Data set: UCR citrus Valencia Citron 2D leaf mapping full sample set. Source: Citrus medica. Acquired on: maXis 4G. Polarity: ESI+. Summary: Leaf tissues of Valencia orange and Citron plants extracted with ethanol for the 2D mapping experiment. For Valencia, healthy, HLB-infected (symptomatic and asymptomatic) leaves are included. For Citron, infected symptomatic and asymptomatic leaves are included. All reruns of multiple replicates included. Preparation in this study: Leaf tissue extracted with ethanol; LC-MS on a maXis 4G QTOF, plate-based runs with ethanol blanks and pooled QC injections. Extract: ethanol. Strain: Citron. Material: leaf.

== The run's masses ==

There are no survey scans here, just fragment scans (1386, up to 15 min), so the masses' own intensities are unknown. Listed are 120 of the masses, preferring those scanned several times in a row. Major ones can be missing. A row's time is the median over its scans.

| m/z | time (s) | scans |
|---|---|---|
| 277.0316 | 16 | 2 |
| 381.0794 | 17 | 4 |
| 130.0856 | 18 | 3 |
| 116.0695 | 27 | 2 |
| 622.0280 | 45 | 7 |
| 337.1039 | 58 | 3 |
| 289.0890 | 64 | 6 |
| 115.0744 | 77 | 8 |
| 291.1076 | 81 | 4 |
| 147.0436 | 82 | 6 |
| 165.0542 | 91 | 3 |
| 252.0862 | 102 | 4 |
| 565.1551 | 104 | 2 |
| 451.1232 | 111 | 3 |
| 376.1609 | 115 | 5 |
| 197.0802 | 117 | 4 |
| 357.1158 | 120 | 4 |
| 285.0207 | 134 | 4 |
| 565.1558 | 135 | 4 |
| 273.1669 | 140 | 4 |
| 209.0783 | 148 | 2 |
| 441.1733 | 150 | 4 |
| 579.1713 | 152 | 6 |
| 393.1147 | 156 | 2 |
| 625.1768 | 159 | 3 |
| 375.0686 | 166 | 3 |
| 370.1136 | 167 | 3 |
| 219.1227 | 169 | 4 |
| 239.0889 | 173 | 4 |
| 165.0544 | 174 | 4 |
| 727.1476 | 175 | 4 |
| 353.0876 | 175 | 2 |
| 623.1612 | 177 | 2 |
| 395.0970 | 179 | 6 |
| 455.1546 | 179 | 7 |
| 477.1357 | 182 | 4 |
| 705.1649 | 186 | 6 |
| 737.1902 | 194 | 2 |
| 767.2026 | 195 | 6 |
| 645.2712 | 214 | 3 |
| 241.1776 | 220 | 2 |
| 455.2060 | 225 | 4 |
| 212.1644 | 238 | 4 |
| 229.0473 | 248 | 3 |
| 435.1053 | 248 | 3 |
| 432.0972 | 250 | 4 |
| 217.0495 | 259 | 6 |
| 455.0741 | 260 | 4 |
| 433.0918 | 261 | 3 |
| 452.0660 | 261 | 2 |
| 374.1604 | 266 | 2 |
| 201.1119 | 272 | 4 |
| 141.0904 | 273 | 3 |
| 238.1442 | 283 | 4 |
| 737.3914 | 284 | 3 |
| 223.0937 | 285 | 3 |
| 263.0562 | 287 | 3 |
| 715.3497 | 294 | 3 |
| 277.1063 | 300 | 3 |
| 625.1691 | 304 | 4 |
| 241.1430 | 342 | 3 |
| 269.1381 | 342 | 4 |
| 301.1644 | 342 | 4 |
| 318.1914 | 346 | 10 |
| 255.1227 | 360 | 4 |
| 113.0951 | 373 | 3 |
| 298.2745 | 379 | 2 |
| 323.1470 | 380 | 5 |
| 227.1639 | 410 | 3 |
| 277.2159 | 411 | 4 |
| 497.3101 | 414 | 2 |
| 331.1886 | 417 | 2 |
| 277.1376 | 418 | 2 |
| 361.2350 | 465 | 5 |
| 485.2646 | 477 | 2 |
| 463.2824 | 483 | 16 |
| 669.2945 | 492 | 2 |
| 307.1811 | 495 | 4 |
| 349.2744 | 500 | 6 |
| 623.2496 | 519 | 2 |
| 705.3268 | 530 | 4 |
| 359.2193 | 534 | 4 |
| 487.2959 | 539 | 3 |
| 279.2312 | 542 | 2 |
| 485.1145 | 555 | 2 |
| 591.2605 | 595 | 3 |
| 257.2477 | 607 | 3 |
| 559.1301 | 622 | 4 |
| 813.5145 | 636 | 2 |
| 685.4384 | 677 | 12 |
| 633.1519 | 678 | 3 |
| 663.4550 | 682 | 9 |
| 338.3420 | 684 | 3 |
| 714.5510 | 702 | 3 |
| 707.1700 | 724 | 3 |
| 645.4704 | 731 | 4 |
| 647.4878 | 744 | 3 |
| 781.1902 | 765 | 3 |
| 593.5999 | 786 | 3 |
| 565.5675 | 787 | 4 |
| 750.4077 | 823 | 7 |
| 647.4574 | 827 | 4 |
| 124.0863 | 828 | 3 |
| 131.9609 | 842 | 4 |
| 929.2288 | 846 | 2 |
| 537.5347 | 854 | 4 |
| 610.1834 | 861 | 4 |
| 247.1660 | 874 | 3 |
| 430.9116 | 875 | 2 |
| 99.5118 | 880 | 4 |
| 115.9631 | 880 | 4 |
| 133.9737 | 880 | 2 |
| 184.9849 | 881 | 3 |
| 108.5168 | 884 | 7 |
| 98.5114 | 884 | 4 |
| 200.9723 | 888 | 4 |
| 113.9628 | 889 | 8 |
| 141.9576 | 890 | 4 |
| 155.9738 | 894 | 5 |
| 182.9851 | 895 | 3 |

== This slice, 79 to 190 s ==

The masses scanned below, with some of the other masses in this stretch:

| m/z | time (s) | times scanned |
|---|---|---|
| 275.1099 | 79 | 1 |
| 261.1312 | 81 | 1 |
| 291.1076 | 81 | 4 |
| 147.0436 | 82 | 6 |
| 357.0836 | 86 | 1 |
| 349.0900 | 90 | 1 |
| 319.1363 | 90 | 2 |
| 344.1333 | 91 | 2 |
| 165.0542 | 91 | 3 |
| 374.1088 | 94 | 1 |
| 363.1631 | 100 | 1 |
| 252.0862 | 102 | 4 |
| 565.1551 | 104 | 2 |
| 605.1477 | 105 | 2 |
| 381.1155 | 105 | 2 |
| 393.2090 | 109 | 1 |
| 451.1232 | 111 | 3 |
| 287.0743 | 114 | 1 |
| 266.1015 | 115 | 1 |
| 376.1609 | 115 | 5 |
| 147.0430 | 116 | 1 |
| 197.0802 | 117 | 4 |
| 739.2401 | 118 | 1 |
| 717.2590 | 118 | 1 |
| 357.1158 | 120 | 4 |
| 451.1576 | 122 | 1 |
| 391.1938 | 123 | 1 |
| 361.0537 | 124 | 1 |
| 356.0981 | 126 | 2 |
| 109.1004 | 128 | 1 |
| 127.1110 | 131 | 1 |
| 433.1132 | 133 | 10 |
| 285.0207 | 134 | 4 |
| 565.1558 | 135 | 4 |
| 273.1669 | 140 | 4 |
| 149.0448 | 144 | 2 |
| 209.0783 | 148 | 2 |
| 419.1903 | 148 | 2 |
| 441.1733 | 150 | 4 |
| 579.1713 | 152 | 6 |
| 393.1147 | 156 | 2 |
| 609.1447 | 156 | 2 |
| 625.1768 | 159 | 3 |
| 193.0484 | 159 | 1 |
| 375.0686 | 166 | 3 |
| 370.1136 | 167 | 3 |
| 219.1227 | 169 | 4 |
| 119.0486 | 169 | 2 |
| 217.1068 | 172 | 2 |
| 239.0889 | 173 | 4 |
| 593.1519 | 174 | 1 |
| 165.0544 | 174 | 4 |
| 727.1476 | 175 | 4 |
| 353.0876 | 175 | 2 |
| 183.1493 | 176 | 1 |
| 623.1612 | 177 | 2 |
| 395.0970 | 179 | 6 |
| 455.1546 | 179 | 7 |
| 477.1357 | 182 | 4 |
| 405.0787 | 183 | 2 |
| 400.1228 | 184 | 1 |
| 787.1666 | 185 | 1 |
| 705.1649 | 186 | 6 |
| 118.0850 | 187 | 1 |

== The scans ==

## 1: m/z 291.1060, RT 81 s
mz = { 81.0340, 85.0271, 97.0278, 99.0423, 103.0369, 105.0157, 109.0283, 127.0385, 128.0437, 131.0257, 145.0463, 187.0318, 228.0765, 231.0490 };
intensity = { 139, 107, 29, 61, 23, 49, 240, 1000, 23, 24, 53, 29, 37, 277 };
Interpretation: Ion formula C12H19O8+; adduct and structure open. Likely class: Organooxygen compounds.
Annotated peaks:
- 81.0340 = C5H5O+
- 85.0271 = C4H5O2+
- 109.0283 = C6H5O2+ (C6H14O6 lost)
- 127.0385 = C6H7O3+ (C6H12O5 lost)
- 231.0490 = C9H11O7+ (C3H8O lost)
Candidates for C12H20O9 [M+H-H2O]+, with the chance of each:
- CC(C)OC1OC(COC(=O)CC(=O)O)C(O)C(O)C1O (in silico), p=0.18
- not listed, p=0.82

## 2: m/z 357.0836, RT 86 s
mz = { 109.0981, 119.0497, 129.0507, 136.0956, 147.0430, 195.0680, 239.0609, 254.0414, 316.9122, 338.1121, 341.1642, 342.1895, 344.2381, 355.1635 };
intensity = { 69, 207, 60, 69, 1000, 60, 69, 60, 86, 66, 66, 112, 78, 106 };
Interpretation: Likely Coumaroyl + C6H9O8, O=C(C=Cc1ccc(O)cc1)OC(C(=O)O)C(O)C(O)C(O)C(=O)O (C15H16O10, [M+H]+). A better scan would help confirm this.
Annotated peaks:
- 119.0497 = C8H7O+ (*C=Cc1ccc(O)cc1)
- 147.0430 = C9H7O2+ coumaroyl acylium
Candidates for C15H16O10 [M+H]+, with the chance of each:
- Coumaroyl + C6H9O8, O=C(C=Cc1ccc(O)cc1)OC(C(=O)O)C(O)C(O)C(O)C(=O)O, p=0.74
- not listed, p=0.26

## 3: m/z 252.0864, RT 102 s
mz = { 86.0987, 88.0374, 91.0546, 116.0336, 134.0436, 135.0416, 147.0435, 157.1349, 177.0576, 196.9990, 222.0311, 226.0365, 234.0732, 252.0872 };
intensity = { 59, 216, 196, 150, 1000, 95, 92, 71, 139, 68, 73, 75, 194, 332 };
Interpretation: Tentatively Phenylacetylaspartic acid, O=C(O)CC(NC(=O)Cc1ccccc1)C(=O)O or a related isomer (C12H13NO5, [M+H]+). Likely class: Carboxylic acids and derivatives.
Annotated peaks:
- 91.0546 = C7H7+ (C5H7NO5 lost)
- 116.0336 = C4H6NO3+ (C8H8O2 lost)
- 134.0436 = C4H8NO4+ (C8H6O lost)
- 147.0435 = C9H7O2+ (C3H7NO3 lost)
- 252.0872 = precursor
Candidates for C12H13NO5 [M+H]+, with the chance of each:
- Phenylacetylaspartic acid, O=C(O)CC(NC(=O)Cc1ccccc1)C(=O)O, p=0.43
- not listed, p=0.57

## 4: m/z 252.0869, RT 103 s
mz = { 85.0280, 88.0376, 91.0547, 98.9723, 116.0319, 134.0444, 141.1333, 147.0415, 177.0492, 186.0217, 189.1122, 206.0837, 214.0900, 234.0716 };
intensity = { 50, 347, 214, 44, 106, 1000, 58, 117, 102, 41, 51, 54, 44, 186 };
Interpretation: Tentatively Phenylacetylaspartic acid, O=C(O)CC(NC(=O)Cc1ccccc1)C(=O)O or a related isomer (C12H13NO5, [M+H]+). A better scan would help confirm this.
Annotated peaks:
- 85.0280 = C4H5O2+ (C8H9NO3 lost)
- 91.0547 = C7H7+ (C5H7NO5 lost)
- 134.0444 = C4H8NO4+ (C8H6O lost)
Candidates for C12H13NO5 [M+H]+, with the chance of each:
- Phenylacetylaspartic acid, O=C(O)CC(NC(=O)Cc1ccccc1)C(=O)O, p=0.39
- not listed, p=0.61

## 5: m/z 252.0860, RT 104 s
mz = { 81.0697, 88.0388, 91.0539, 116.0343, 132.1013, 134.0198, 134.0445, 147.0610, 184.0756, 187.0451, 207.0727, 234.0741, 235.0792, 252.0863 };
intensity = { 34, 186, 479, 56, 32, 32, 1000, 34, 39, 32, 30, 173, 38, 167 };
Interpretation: Ion formula C12H14NO5+; adduct and structure open. A better scan would help confirm this.
Annotated peaks:
- 88.0388 = C3H6NO2+ (C9H8O3 lost)
- 91.0539 = C7H7+ (C5H7NO5 lost)
- 116.0343 = C4H6NO3+ (C8H8O2 lost)
- 134.0445 = C4H8NO4+ (C8H6O lost)
- 234.0741 = C12H12NO4+ (H2O lost)
- 252.0863 = precursor

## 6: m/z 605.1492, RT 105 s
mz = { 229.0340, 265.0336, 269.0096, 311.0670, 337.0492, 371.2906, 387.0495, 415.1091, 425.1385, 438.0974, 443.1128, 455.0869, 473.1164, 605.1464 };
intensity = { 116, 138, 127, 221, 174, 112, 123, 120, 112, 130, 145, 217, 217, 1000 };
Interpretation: Tentative composition C26H30NaO15+. A better scan would help confirm this.
Annotated peaks:
- 229.0340 = C9H9O7+
- 265.0336 = C12H9O7+
- 337.0492 = C13H14NaO9+
- 387.0495 = C13H16NaO12+
- 415.1091 = C14H23O14+ (C12H7NaO lost)
- 425.1385 = C18H26NaO10+ (C8H4O5 lost)
- 443.1128 = C17H24NaO12+ (C9H6O3 lost)
- 605.1464 = precursor

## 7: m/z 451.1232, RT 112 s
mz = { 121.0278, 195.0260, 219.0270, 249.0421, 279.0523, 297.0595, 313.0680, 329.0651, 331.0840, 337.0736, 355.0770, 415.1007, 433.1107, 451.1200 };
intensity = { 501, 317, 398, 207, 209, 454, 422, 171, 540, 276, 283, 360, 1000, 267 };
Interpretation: Likely formula C21H22O11 ([M+H]+, ion C21H23O11+).
Annotated peaks:
- 121.0278 = C7H5O2+
- 219.0270 = C11H7O5+
- 297.0595 = C13H13O8+ (C8H10O3 lost)
- 313.0680 = C17H13O6+ (C4H10O5 lost)
- 329.0651 = C17H13O7+ (C4H10O4 lost)
- 337.0736 = C12H17O11+ (C9H6 lost)
- 415.1007 = C21H19O9+ (2 H2O lost)
- 433.1107 = C21H21O10+ (H2O lost)
- 451.1200 = precursor
Candidates for C21H22O11 [M+H]+, with the chance of each:
- 6C-glucosyl-2-hydroxynaringenin, O=C(CC(=O)c1c(O)cc(O)c(C2OC(CO)C(O)C(O)C2O)c1O)c1ccc(O)cc1, p=0.41
- O=C1CC(O)(c2ccc(O)cc2)Oc2c1c(O)cc(O)c2C1OC(CO)C(O)C(O)C1O, p=0.08
- not listed, p=0.51

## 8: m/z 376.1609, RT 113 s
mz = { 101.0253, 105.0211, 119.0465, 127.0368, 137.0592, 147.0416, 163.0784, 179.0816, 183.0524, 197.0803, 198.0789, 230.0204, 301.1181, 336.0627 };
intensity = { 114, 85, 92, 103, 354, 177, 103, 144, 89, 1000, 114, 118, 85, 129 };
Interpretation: Likely formula C16H22O9 ([M+NH4]+, ion C16H26NO9+). A better scan would help confirm this.
Annotated peaks:
- 137.0592 = C8H9O2+
- 197.0803 = C10H13O4+ (C6H13NO5 lost)

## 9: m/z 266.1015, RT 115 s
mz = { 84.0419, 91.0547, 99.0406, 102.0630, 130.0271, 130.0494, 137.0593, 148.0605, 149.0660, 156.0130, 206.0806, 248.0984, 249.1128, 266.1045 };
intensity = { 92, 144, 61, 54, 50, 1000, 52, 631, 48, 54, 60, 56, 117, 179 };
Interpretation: Likely formula C13H15NO5 ([M+H]+, ion C13H16NO5+). Likely class: Carboxylic acids and derivatives.
Annotated peaks:
- 91.0547 = C7H7+ (C6H9NO5 lost)
- 130.0494 = C5H8NO3+ (C8H8O2 lost)
- 137.0593 = C8H9O2+ (C5H7NO3 lost)
- 148.0605 = C5H10NO4+ (C8H6O lost)
- 206.0806 = C11H12NO3+ (C2H4O2 lost)
- 266.1045 = precursor
Candidates for C13H15NO5 [M+H]+, with the chance of each:
- N-Phenylacetylglutamic acid, O=C(O)CCC(NC(=O)Cc1ccccc1)C(=O)O, p=0.22
- not listed, p=0.78

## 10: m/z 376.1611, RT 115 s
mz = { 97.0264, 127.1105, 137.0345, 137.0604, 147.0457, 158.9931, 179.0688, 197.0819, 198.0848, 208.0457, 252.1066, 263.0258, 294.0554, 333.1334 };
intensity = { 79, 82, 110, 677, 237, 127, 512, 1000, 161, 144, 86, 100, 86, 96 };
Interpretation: Likely formula C16H22O9 ([M+NH4]+, ion C16H26NO9+).
Annotated peaks:
- 127.1105 = C8H15O+
- 137.0604 = C8H9O2+
- 158.9931 = C5H3O6+
- 179.0688 = C10H11O3+ (C6H15NO6 lost)
- 197.0819 = C10H13O4+ (C6H13NO5 lost)
- 208.0457 = C6H10NO7+ (C10H16O2 lost)
- 252.1066 = C9H18NO7+ (C7H8O2 lost)

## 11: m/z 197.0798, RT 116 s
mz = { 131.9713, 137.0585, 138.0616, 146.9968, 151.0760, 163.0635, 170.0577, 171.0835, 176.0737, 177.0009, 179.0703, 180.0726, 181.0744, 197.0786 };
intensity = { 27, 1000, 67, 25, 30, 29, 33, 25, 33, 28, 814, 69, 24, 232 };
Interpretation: Likely formula C10H12O4 ([M+H]+, ion C10H13O4+). A better scan would help confirm this.
Annotated peaks:
- 137.0585 = C8H9O2+ (C2H4O2 lost)
- 179.0703 = C10H11O3+ (H2O lost)
- 197.0786 = precursor
Candidates for C10H12O4 [M+H]+, with the chance of each:
- Xanthoxylin, COc1cc(O)c(C(C)=O)c(OC)c1, p=0.12
- 4-acetyl-3,5-dihydroxy-6,6-dimethylcyclohexa-2,4-dien-1-one, CC(=O)C1=C(O)C(C)(C)C(=O)C=C1O, p=0.05
- 2-acetyl-2,3,4,5-tetrahydrooxonine-6,9-dione, CC(=O)C1CCCC(=O)C=CC(=O)O1, p=0.04
- not listed, p=0.79

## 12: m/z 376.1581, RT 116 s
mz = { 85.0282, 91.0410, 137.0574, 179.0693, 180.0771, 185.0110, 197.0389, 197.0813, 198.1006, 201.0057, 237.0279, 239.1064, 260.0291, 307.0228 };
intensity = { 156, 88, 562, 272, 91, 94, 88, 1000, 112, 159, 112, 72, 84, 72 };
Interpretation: Likely formula C16H22O9 ([M+NH4]+, ion C16H26NO9+).
Annotated peaks:
- 85.0282 = C4H5O2+
- 179.0693 = C10H11O3+ (C6H15NO6 lost)
- 197.0813 = C10H13O4+ (C6H13NO5 lost)

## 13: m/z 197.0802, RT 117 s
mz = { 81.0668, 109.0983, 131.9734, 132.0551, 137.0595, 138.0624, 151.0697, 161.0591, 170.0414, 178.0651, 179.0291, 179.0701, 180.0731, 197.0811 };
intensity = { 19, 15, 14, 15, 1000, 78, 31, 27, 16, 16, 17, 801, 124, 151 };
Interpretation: Likely formula C10H12O4 ([M+H]+, ion C10H13O4+). A better scan would help confirm this.
Annotated peaks:
- 137.0595 = C8H9O2+ (C2H4O2 lost)
- 179.0701 = C10H11O3+ (H2O lost)
- 197.0811 = precursor
Candidates for C10H12O4 [M+H]+, with the chance of each:
- Xanthoxylin, COc1cc(O)c(C(C)=O)c(OC)c1, p=0.12
- 4-acetyl-3,5-dihydroxy-6,6-dimethylcyclohexa-2,4-dien-1-one, CC(=O)C1=C(O)C(C)(C)C(=O)C=C1O, p=0.05
- 2-acetyl-2,3,4,5-tetrahydrooxonine-6,9-dione, CC(=O)C1CCCC(=O)C=CC(=O)O1, p=0.04
- not listed, p=0.79

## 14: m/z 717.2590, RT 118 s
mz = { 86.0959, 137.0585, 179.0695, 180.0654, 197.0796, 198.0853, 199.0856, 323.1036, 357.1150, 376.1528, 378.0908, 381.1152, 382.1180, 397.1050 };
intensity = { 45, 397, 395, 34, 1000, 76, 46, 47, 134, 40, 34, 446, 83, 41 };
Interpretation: Comes out with scan 8, and the two masses fit one molecule, C16H22O9, as [M+NH4]+ there and [2M+H]+ here. That would make the ion C32H45O18+.
Annotated peaks:
- 137.0585 = C8H9O2+
- 179.0695 = C10H11O3+
- 197.0796 = C10H13O4+
- 323.1036 = C23H15O2+
- 357.1150 = C16H21O9+
- 381.1152 = C18H21O9+

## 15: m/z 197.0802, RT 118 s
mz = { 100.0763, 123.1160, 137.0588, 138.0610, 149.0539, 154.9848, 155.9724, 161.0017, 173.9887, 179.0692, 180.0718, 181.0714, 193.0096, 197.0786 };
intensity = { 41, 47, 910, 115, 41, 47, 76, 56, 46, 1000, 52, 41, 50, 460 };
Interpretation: Likely formula C10H12O4 ([M+H]+, ion C10H13O4+). A better scan would help confirm this.
Annotated peaks:
- 137.0588 = C8H9O2+ (C2H4O2 lost)
- 179.0692 = C10H11O3+ (H2O lost)
- 197.0786 = precursor
Candidates for C10H12O4 [M+H]+, with the chance of each:
- Xanthoxylin, COc1cc(O)c(C(C)=O)c(OC)c1, p=0.12
- 4-acetyl-3,5-dihydroxy-6,6-dimethylcyclohexa-2,4-dien-1-one, CC(=O)C1=C(O)C(C)(C)C(=O)C=C1O, p=0.05
- 2-acetyl-2,3,4,5-tetrahydrooxonine-6,9-dione, CC(=O)C1CCCC(=O)C=CC(=O)O1, p=0.04
- not listed, p=0.79

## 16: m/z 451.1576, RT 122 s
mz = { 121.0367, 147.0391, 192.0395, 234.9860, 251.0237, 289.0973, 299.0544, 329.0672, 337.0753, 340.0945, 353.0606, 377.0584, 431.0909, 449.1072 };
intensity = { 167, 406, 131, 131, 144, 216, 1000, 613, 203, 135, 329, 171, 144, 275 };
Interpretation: Unknown.

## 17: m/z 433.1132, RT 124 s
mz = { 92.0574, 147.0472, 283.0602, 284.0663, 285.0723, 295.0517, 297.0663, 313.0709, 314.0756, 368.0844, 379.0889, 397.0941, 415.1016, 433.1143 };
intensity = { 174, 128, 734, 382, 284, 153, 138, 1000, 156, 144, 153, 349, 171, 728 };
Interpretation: Losses from the precursor: H2O to 415.1016.

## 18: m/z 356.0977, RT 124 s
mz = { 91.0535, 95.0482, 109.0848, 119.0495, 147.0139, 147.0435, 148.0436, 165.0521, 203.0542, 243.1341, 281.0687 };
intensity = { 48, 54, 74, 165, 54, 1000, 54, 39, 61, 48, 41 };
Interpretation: Likely formula C15H14O9 ([M+NH4]+, ion C15H18NO9+).
Annotated peaks:
- 91.0535 = C7H7+
- 95.0482 = C6H7O+
- 119.0495 = C8H7O+
- 147.0435 = C9H7O2+
- 203.0542 = C8H11O6+ (C7H7NO3 lost)
Candidates for C15H14O9 [M+NH4]+, with the chance of each:
- 2-O-acetyl-trans-coutaric acid, CC(=O)OC(C(=O)O)C(OC(=O)C=Cc1ccc(O)cc1)C(=O)O, p=0.10
- O=C(O)CC(C(=O)O)C(OC(=O)C=Cc1ccc(O)cc1)C(=O)O, p=0.09
- O=C(O)CC(CC(=O)O)(OC(=O)C=Cc1ccc(O)cc1)C(=O)O (in silico), p=0.05
- not listed, p=0.76

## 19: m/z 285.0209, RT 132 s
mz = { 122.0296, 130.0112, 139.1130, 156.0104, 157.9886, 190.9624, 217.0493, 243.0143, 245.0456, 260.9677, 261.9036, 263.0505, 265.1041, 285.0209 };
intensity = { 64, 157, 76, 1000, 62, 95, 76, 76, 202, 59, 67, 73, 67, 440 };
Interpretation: Tentatively Sulfachloropyridazine, Nc1ccc(S(=O)(=O)Nc2ccc(Cl)nn2)cc1 or a related isomer (C10H9ClN4O2S, [M+H]+). Likely class: Benzene and substituted derivatives.
Annotated peaks:
- 156.0104 = C6H6NO2S+ (C4H4ClN3 lost)
- 285.0209 = precursor
Candidates for C10H9ClN4O2S [M+H]+, with the chance of each:
- Sulfachloropyridazine, Nc1ccc(S(=O)(=O)Nc2ccc(Cl)nn2)cc1, p=0.39
- Sulfaclozine, Nc1ccc(S(=O)(=O)Nc2cncc(Cl)n2)cc1, p=0.30
- not listed, p=0.31

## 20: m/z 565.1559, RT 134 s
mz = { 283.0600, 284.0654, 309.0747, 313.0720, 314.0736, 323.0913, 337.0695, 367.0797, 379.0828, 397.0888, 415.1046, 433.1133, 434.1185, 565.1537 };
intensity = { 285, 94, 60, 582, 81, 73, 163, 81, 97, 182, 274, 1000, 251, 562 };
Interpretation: Likely formula C26H28O14 ([M+H]+, ion C26H29O14+). Likely class: Flavonoids.
Annotated peaks:
- 283.0600 = C16H11O5+
- 309.0747 = C18H13O5+
- 313.0720 = C17H13O6+
- 323.0913 = C19H15O5+
- 337.0695 = C19H13O6+
- 367.0797 = C20H15O7+ (C6H14O7 lost)
- 379.0828 = C14H19O12+ (C12H10O2 lost)
- 397.0888 = C21H17O8+ (C5H12O6 lost)
- 433.1133 = C21H21O10+ (C5H8O4 lost)
- 565.1537 = precursor
Candidates for C26H28O14 [M+H]+, with the chance of each:
- Isovitexin 2''-O-arabinoside, O=c1cc(-c2ccc(O)cc2)oc2cc(O)c(C3OC(CO)C(O)C(O)C3OC3OCC(O)C(O)C3O)c(O)c12, p=0.10
- O=c1cc(-c2ccc(O)cc2)oc2c(C3OC(CO)C(O)C(O)C3OC3OCC(O)C(O)C3O)c(O)cc(O)c12, p=0.06
- O=c1cc(-c2ccc(O)cc2)oc2c(C3OC(CO)C(O)C(O)C3OC3OC(CO)C(O)C3O)c(O)cc(O)c12, p=0.04
- not listed, p=0.80

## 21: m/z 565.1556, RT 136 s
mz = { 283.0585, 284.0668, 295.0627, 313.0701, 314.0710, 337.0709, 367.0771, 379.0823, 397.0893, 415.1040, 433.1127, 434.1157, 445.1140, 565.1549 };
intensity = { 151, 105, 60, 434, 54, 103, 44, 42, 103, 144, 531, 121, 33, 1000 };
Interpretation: Likely formula C26H28O14 ([M+H]+, ion C26H29O14+). Likely class: Flavonoids.
Annotated peaks:
- 283.0585 = C16H11O5+
- 295.0627 = C10H15O10+
- 313.0701 = C17H13O6+
- 337.0709 = C19H13O6+
- 367.0771 = C20H15O7+ (C6H14O7 lost)
- 397.0893 = C21H17O8+ (C5H12O6 lost)
- 433.1127 = C21H21O10+ (C5H8O4 lost)
- 445.1140 = C22H21O10+ (C4H8O4 lost)
- 565.1549 = precursor
Candidates for C26H28O14 [M+H]+, with the chance of each:
- Isovitexin 2''-O-arabinoside, O=c1cc(-c2ccc(O)cc2)oc2cc(O)c(C3OC(CO)C(O)C(O)C3OC3OCC(O)C(O)C3O)c(O)c12, p=0.10
- O=c1cc(-c2ccc(O)cc2)oc2c(C3OC(CO)C(O)C(O)C3OC3OCC(O)C(O)C3O)c(O)cc(O)c12, p=0.06
- O=c1cc(-c2ccc(O)cc2)oc2c(C3OC(CO)C(O)C(O)C3OC3OC(CO)C(O)C3O)c(O)cc(O)c12, p=0.04
- not listed, p=0.80

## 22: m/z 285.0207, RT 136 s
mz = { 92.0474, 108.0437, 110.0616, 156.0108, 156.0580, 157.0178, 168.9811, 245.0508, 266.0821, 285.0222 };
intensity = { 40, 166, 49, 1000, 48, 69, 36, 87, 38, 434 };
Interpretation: Likely Sulfachloropyridazine, Nc1ccc(S(=O)(=O)Nc2ccc(Cl)nn2)cc1 (C10H9ClN4O2S, [M+H]+). Likely class: Benzene and substituted derivatives.
Annotated peaks:
- 108.0437 = C6H6NO+ (C4H4ClN3OS lost)
- 156.0108 = C6H6NO2S+ (*S(=O)(=O)c1ccc(N)cc1)
- 157.0178 = C4H5N4OS+ (C6H5ClO lost)
- 285.0222 = precursor
Candidates for C10H9ClN4O2S [M+H]+, with the chance of each:
- Sulfachloropyridazine, Nc1ccc(S(=O)(=O)Nc2ccc(Cl)nn2)cc1, p=0.90
- Sulfaclozine, Nc1ccc(S(=O)(=O)Nc2cncc(Cl)n2)cc1, p=0.04
- not listed, p=0.06

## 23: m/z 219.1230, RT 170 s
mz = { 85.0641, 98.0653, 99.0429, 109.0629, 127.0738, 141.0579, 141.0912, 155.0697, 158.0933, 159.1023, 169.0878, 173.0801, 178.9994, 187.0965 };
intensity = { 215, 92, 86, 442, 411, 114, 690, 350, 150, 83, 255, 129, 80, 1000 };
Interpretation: Likely formula C10H18O5 ([M+H]+, ion C10H19O5+).
Annotated peaks:
- 85.0641 = C5H9O+ (C5H10O4 lost)
- 99.0429 = C5H7O2+ (C5H12O3 lost)
- 127.0738 = C7H11O2+ (C3H8O3 lost)
- 141.0912 = C8H13O2+ (C2H6O3 lost)
- 155.0697 = C8H11O3+
- 159.1023 = C8H15O3+ (C2H4O2 lost)
- 173.0801 = C8H13O4+ (C2H6O lost)
- 187.0965 = C9H15O4+ (CH4O lost)

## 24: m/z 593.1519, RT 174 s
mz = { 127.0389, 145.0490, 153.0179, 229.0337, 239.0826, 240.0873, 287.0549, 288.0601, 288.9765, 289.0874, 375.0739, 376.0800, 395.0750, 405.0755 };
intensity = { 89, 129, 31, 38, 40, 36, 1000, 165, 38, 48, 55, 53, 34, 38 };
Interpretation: Level 3: C27H28O15 | [M+H]+ | OC(=O)CC(C)(O)CC(=O)OCC1OC(Oc2c(-c3ccc(O)cc3)oc3cc(O)cc(O)c3c2=O)C(O)C(O)C1O or isomer. Class: Lipids and lipid-like molecules / Saccharolipids.
Annotated peaks:
- 127.0389 = C6H7O3+
- 145.0490 = C6H9O4+
- 287.0549 = C15H11O6+

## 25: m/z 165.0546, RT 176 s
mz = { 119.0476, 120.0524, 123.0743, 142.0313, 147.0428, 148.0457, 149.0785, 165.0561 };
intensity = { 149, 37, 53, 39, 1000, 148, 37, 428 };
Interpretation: Ion formula C9H9O3+; adduct and structure open. Likely class: Cinnamic acids and derivatives.
Annotated peaks:
- 119.0476 = C8H7O+ (CH2O2 lost)
- 147.0428 = C9H7O2+ (H2O lost)
- 165.0561 = precursor

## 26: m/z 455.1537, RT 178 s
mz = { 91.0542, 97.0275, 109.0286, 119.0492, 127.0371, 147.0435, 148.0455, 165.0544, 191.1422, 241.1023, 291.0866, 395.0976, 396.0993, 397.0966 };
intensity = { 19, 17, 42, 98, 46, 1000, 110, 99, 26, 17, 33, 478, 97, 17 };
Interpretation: Likely formula C21H26O11 ([M+H]+, ion C21H27O11+). Likely class: Cinnamic acids and derivatives.
Annotated peaks:
- 109.0286 = C6H5O2+
- 119.0492 = C8H7O+
- 147.0435 = C9H7O2+
- 165.0544 = C9H9O3+
- 395.0976 = C18H19O10+ (C3H8O lost)

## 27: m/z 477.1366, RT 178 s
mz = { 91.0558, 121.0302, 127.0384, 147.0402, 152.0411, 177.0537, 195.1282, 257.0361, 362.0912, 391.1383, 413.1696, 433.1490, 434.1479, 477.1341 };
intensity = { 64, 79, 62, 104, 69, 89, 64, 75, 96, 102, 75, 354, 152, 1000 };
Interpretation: Comes out with scan 26, and the two masses fit one molecule, C21H26O11, as [M+H]+ there and [M+Na]+ here. So this ion is probably C21H26NaO11+.
Annotated peaks:
- 127.0384 = C6H7O3+
- 147.0402 = C7H8NaO2+
- 177.0537 = C10H9O3+
- 433.1490 = C20H26NaO9+ (CO2 lost)
- 477.1341 = precursor

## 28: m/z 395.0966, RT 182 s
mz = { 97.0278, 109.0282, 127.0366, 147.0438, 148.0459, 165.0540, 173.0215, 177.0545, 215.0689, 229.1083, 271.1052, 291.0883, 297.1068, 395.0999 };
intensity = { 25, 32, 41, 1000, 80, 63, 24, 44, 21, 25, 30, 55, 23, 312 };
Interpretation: Ion formula C18H19O10+; adduct and structure open. May be an in-source fragment.
Annotated peaks:
- 147.0438 = C9H7O2+
- 165.0540 = C9H9O3+
- 177.0545 = C10H9O3+
- 395.0999 = precursor

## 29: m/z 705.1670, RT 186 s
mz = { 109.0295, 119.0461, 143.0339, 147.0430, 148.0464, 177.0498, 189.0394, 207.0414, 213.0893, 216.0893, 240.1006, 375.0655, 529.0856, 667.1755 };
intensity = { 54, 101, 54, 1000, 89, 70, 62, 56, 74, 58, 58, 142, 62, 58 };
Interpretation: Ion C27H31F2N4O16+; neutral C27H30F2N4O16, RDBE 14; structure open.
Annotated peaks:
- 109.0295 = C3H6FO3+
- 119.0461 = C3H7N2O3+
- 147.0430 = C9H7O2+
- 667.1755 = C27H31N4O16+ (F2 lost)

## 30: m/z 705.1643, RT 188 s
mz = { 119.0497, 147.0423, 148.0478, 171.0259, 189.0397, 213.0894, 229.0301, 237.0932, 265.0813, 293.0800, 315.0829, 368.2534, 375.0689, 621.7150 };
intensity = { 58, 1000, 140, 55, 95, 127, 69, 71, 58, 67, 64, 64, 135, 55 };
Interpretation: Level 4: C29H33F3N2O13P+.

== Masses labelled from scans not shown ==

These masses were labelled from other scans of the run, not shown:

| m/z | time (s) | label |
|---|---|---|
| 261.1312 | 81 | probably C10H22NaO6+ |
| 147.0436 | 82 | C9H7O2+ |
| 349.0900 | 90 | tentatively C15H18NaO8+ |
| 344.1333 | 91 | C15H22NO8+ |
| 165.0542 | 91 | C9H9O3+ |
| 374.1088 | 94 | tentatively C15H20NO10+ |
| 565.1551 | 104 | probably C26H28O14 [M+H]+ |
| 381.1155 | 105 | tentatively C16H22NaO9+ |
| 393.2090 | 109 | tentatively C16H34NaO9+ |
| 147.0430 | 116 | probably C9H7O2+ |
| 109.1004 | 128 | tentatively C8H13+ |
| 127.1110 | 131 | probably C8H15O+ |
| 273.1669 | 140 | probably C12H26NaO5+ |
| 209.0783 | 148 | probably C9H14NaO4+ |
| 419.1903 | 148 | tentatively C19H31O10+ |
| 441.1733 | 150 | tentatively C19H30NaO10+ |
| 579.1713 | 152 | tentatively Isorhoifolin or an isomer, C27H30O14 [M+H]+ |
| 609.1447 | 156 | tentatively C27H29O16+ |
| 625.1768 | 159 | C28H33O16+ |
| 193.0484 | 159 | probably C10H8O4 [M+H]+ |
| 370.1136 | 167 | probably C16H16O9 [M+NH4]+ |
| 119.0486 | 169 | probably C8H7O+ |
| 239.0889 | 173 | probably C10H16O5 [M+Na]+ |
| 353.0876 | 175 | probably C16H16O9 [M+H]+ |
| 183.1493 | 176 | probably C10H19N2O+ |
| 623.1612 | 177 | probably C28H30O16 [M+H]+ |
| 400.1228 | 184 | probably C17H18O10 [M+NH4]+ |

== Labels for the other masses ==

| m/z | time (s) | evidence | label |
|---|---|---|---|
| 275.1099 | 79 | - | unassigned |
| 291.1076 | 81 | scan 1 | C12H19O8+ |
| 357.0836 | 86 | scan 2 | likely Coumaroyl + C6H9O8, C15H16O10 [M+H]+ |
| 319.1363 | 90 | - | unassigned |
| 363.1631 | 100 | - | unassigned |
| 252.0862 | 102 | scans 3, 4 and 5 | tentatively Phenylacetylaspartic acid or an isomer, C12H13NO5 [M+H]+ |
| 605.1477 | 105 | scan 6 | tentatively C26H30NaO15+ |
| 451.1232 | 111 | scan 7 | probably C21H22O11 [M+H]+ |
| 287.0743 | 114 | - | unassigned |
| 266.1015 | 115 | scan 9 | probably C13H15NO5 [M+H]+ |
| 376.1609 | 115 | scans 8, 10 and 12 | probably C16H22O9 [M+NH4]+ |
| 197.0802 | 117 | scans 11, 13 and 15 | probably C10H12O4 [M+H]+ |
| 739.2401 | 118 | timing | probably [2M+Na]+ of the molecule that gives 376.1609 (C16H22O9) |
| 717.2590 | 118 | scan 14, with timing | probably [2M+H]+ of the molecule that gives 376.1609 (C16H22O9) |
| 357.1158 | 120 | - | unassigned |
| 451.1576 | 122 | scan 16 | unassigned |
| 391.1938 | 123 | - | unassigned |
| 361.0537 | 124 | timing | probably [M+Na]+ of the molecule that gives 356.0981 (C15H14O9) |
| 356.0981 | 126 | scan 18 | probably C15H14O9 [M+NH4]+ |
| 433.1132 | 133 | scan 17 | unassigned |
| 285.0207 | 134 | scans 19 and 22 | likely Sulfachloropyridazine, C10H9ClN4O2S [M+H]+, often an added standard |
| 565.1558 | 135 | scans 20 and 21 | probably C26H28O14 [M+H]+ |
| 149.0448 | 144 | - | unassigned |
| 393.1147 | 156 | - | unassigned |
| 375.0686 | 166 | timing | probably [M+Na]+ of the molecule that gives 370.1136 (C16H16O9) |
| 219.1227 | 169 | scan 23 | probably C10H18O5 [M+H]+ |
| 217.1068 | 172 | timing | probably [M+H]+ of the molecule that gives 239.0889 (C10H16O5) |
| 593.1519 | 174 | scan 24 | tentatively CC(O)(CC(=O)O)CC(=O)OCC1OC(Oc2c(-c3ccc(O)cc3)oc3cc(O)cc(O)c3c2=O)C(O)C(O)C1O or an isomer, C27H28O15 [M+H]+ |
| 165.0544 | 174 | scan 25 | C9H9O3+ |
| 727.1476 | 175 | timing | probably [2M+Na]+ of the molecule that gives 353.0876 (C16H16O9) |
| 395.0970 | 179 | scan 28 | C18H19O10+ |
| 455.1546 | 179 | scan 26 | probably C21H26O11 [M+H]+ |
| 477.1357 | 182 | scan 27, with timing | probably [M+Na]+ of the molecule that gives 455.1546 (C21H26O11) |
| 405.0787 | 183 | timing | probably [M+Na]+ of the molecule that gives 400.1228 (C17H18O10) |
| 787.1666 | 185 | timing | probably [2M+Na]+ of the molecule that gives 400.1228 (C17H18O10) |
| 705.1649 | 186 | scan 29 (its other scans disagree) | C27H31F2N4O16+ |
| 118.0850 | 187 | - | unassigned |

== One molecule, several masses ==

- At 115 s, 3 masses probably come from one molecule, C16H22O9: 376.1609 [M+NH4]+, 717.2590 [2M+H]+ and 739.2401 [2M+Na]+.
- At 126 s, 2 masses probably come from one molecule, C15H14O9: 356.0981 [M+NH4]+ and 361.0537 [M+Na]+.
- At 167 s, 2 masses probably come from one molecule, C16H16O9: 370.1136 [M+NH4]+ and 375.0686 [M+Na]+.
- At 173 s, 2 masses probably come from one molecule, C10H16O5: 239.0889 [M+Na]+ and 217.1068 [M+H]+.
- At 175 s, 2 masses probably come from one molecule, C16H16O9: 353.0876 [M+H]+ and 727.1476 [2M+Na]+.
- At 179 s, 2 masses probably come from one molecule, C21H26O11: 455.1546 [M+H]+ and 477.1357 [M+Na]+.
- At 184 s, 3 masses probably come from one molecule, C17H18O10: 400.1228 [M+NH4]+, 405.0787 [M+Na]+ and 787.1666 [2M+Na]+.